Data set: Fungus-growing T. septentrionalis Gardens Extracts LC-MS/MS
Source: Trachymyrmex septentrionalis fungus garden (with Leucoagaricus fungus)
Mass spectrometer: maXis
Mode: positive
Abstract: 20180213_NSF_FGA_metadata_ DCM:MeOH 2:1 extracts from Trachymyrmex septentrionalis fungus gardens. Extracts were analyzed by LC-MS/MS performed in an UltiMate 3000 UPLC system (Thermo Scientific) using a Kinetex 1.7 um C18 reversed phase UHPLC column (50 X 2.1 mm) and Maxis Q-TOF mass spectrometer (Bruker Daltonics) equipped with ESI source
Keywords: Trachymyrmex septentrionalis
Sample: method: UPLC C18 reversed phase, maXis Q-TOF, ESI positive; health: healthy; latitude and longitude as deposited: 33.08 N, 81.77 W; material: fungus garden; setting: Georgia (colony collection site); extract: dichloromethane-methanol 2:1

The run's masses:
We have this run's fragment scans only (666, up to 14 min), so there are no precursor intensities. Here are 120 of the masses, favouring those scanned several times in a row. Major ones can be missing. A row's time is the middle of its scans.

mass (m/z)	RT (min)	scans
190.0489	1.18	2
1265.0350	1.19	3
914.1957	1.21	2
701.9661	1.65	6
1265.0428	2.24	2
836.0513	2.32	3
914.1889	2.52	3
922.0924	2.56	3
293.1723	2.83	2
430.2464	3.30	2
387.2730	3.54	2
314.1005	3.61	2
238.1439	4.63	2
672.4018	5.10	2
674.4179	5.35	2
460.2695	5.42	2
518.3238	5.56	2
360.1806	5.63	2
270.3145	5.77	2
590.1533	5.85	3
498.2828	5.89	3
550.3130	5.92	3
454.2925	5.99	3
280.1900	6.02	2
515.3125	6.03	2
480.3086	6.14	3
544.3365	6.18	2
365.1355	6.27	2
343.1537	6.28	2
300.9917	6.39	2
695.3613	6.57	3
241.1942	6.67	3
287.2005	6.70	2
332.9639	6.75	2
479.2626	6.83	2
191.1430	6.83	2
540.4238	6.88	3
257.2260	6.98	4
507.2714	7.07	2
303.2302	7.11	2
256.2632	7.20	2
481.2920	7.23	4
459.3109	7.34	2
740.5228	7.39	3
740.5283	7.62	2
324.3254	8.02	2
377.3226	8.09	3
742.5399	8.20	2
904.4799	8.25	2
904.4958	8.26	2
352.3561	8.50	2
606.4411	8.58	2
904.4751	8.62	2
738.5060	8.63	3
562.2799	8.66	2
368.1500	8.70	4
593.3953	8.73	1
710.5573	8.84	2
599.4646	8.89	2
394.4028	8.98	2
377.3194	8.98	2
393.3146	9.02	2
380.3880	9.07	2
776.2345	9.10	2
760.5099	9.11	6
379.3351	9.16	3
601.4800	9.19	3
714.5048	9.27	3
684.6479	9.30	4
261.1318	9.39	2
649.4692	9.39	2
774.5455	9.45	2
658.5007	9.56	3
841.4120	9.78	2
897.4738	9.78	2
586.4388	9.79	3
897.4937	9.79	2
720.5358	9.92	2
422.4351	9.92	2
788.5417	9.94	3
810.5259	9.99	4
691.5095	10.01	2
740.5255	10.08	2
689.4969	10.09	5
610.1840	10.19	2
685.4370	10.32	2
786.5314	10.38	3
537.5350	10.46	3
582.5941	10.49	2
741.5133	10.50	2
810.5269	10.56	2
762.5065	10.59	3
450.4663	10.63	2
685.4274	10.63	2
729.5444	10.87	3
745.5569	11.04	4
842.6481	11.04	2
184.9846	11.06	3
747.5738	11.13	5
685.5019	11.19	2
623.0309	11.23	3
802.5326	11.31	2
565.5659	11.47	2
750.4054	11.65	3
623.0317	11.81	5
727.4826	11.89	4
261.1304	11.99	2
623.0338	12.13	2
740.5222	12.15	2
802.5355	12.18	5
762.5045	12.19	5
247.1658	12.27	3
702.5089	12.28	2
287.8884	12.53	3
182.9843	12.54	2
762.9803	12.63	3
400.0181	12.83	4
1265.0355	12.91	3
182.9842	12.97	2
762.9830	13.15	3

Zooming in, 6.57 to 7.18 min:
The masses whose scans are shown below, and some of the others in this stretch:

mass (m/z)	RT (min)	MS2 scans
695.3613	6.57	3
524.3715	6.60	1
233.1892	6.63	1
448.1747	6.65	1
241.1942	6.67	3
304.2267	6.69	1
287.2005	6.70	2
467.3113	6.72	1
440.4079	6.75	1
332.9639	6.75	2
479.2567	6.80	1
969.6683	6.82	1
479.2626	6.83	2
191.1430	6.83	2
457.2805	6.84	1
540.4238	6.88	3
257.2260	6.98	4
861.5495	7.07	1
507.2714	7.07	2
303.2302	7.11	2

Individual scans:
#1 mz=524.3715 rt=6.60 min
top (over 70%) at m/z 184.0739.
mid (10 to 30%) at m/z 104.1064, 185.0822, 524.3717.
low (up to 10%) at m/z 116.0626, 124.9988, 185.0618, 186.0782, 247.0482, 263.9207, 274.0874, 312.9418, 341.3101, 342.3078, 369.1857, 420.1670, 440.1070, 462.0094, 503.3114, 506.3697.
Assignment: Fragments are those of a lysophosphatidylcholine. Mass fits LPC 18:0, C26H54NO7P, as [M+H]+.
Assigned peaks: m/z 524.3717 C26H55NO7P+ precursor | m/z 185.0822 C9H13O4+ | m/z 184.0739 C5H15NO4P+ | m/z 104.1064 C5H14NO+

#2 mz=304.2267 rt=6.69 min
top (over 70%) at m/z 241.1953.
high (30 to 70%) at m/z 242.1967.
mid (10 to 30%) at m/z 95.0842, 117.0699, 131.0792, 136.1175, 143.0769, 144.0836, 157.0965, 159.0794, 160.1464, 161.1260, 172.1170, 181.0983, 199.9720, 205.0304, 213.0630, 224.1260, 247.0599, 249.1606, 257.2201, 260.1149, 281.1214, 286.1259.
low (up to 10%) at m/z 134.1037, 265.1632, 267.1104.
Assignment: Ion formula C19H30NO2+; adduct and structure open. Much of the strong signal is not assigned to this ion.

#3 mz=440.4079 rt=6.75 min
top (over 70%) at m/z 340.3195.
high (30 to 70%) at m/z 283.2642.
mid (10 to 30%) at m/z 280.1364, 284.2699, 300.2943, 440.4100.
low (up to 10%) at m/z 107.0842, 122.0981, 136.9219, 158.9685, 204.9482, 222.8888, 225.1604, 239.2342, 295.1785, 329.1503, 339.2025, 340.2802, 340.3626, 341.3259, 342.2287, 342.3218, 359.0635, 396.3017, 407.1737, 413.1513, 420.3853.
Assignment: Ion C27H54NO3+, likely [M+H]+ of C27H53NO3; structure open. A better scan would help confirm this.
Ranked candidates for C27H53NO3 [M+H]+: CCCCCCCCCCCCCCCC(=O)OCCN1C(C)(C)CC(O)CC1(C)C (in silico), p=0.18 | not listed, p=0.82
Assigned peaks: m/z 440.4100 C27H54NO3+ precursor | m/z 340.3195 C21H42NO2+ | m/z 283.2642 C18H35O2+

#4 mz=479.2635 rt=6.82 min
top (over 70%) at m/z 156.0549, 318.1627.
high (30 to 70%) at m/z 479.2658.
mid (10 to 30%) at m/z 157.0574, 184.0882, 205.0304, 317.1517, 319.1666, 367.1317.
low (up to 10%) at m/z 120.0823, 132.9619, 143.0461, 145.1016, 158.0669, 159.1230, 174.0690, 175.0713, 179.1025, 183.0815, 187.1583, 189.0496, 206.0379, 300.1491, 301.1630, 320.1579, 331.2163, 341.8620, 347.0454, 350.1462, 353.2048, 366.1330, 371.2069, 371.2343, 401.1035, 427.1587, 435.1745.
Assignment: Best ion formula, uncertain: C25H44NaO3S2+.
Assigned peaks: m/z 479.2658 C25H44NaO3S2+ precursor | m/z 318.1627 C17H27NaO2S+• | m/z 301.1630 C14H30NaOS2+ | m/z 145.1016 C11H13+ | m/z 143.0461 C8H8NaO+

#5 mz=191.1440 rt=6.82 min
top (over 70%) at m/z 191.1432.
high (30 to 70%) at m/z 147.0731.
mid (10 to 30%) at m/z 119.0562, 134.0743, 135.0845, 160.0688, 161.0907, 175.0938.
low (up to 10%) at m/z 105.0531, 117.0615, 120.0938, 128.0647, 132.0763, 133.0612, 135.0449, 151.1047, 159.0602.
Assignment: Best ion formula, uncertain: C13H19O+. A better scan would help confirm this. Much of the strong signal is not assigned to this ion.

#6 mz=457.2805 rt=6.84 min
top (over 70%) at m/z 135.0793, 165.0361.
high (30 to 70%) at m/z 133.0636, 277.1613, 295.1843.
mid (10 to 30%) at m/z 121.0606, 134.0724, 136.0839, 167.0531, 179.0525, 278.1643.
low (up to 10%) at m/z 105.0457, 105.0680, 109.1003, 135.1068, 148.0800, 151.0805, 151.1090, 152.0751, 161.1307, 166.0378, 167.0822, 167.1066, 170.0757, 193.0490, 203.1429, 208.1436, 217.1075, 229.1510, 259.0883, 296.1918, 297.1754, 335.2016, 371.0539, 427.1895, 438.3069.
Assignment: Ion C25H45O3S2+, likely [M+H]+ of C25H44O3S2; structure open. A better scan would help confirm this.
Assigned peaks: m/z 335.2016 C20H31O2S+ | m/z 277.1613 C17H25OS+ | m/z 217.1075 C11H21S2+ | m/z 203.1429 C14H19O+ | m/z 179.0525 C10H11OS+ | m/z 167.1066 C10H15O2+ | m/z 167.0531 C9H11OS+ | m/z 165.0361 C9H9OS+ | m/z 135.0793 C9H11O+ | m/z 134.0724 C9H10O+• | m/z 109.1003 C8H13+

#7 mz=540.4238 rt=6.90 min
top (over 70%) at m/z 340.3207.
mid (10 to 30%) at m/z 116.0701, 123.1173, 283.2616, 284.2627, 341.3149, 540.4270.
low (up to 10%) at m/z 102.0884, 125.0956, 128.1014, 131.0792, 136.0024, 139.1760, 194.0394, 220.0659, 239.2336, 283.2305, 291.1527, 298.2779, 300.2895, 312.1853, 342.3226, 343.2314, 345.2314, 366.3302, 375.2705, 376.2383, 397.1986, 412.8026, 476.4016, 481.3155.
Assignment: Best ion formula, uncertain: C31H58NO6+.
Assigned peaks: m/z 540.4270 C31H58NO6+ precursor | m/z 340.3207 C21H42NO2+ | m/z 300.2895 C18H38NO2+ | m/z 283.2616 C18H35O2+ | m/z 125.0956 C8H13O+ | m/z 123.1173 C9H15+ | m/z 116.0701 C5H10NO2+

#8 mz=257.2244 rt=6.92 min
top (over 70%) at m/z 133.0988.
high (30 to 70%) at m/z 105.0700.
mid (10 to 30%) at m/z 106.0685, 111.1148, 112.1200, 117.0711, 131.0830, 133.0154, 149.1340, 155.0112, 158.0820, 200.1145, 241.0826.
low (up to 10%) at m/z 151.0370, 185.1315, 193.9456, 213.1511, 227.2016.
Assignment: Fragments with one fitting formula: 105.0700 C8H9+. No formula scored well. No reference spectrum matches.

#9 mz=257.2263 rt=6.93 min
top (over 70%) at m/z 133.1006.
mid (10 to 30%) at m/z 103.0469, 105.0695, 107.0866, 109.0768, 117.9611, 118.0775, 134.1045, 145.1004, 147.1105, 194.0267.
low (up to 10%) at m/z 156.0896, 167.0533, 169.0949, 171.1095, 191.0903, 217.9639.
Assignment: Best ion formula, uncertain: C19H29+. Possibly formed in the source.
Assigned peaks: m/z 145.1004 C11H13+ | m/z 133.1006 C10H13+ | m/z 118.0775 C9H10+• | m/z 107.0866 C8H11+ | m/z 105.0695 C8H9+

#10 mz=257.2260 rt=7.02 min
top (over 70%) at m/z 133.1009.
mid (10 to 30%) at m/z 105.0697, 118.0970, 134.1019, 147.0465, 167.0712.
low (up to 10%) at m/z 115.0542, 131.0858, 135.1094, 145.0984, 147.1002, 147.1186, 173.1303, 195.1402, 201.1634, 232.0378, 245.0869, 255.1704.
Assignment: Best ion formula, uncertain: C19H29+. Possibly formed in the source.
Assigned peaks: m/z 201.1634 C15H21+ (loss of C4H8) | m/z 133.1009 C10H13+ | m/z 131.0858 C10H11+ | m/z 115.0542 C9H7+ | m/z 105.0697 C8H9+

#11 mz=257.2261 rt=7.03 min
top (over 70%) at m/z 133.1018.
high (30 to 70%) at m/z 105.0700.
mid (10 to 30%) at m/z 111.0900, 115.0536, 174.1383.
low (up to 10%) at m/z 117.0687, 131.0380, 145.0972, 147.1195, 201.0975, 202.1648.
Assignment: Best ion formula, uncertain: C19H29+. Possibly formed in the source.
Assigned peaks: m/z 133.1018 C10H13+ | m/z 115.0536 C9H7+ | m/z 105.0700 C8H9+

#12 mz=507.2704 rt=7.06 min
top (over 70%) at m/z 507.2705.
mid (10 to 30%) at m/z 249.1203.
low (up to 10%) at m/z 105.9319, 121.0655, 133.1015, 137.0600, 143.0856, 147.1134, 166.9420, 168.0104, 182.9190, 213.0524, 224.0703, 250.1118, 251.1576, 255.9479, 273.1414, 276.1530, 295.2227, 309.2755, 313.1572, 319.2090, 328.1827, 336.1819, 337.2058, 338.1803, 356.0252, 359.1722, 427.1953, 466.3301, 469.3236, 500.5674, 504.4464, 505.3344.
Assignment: Best ion formula, uncertain: C29H40NaO6+. Another ion of the same compound would help confirm this.

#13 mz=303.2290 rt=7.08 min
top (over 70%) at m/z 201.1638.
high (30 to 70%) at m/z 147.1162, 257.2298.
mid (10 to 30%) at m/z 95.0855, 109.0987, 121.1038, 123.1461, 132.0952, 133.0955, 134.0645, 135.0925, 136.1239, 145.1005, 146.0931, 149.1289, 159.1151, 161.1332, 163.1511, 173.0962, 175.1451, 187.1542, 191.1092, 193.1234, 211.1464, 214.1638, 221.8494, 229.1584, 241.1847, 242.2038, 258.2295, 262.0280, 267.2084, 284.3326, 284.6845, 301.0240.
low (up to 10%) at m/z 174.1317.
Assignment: Ion formula C20H31O2+; adduct and structure open. A better scan would help confirm this. Much of the strong signal is not assigned to this ion.

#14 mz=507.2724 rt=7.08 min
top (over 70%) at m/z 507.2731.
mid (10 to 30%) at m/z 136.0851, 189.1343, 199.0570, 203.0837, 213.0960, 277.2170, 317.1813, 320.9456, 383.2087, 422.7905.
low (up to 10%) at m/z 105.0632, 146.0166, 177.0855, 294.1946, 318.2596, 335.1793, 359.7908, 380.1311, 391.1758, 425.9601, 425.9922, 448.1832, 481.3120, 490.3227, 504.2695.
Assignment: Best ion formula, uncertain: C29H40NaO6+. Another ion of the same compound would help confirm this.

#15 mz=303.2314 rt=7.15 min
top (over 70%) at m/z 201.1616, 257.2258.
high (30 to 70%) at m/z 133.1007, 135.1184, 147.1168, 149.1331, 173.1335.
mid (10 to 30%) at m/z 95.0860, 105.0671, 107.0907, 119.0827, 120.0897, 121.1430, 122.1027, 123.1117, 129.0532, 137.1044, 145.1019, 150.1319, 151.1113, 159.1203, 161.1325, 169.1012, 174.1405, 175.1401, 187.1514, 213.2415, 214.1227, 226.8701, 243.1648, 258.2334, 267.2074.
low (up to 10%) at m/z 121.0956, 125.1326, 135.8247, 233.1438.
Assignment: Ion formula C20H31O2+; adduct and structure open.

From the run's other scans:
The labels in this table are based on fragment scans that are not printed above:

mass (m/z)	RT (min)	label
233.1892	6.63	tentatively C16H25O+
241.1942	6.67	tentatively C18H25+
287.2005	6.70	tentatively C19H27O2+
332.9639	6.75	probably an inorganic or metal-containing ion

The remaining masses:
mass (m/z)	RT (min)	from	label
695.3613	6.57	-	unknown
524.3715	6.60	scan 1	LPC 18:0, C26H54NO7P [M+H]+
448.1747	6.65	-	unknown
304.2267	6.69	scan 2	probably C19H30NO2+ (the spectrum may be mixed)
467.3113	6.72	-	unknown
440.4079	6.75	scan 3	probably C27H53NO3 [M+H]+
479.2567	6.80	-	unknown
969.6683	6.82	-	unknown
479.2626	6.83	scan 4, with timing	probably [M+Na]+ of the molecule that gives 457.2805 (C25H44O3S2)
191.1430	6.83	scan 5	tentatively C13H19O+ (the spectrum may be mixed)
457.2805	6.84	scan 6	probably C25H44O3S2 [M+H]+
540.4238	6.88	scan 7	tentatively C31H58NO6+
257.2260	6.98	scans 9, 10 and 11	tentatively C19H29+
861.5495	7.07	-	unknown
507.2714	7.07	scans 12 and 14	tentatively C29H40NaO6+
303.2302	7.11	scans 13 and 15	probably C20H31O2+ (the spectrum may be mixed)

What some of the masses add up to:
- At 6.84 min, 2 masses probably come from one molecule, C25H44O3S2: 457.2805 [M+H]+ and 479.2626 [M+Na]+.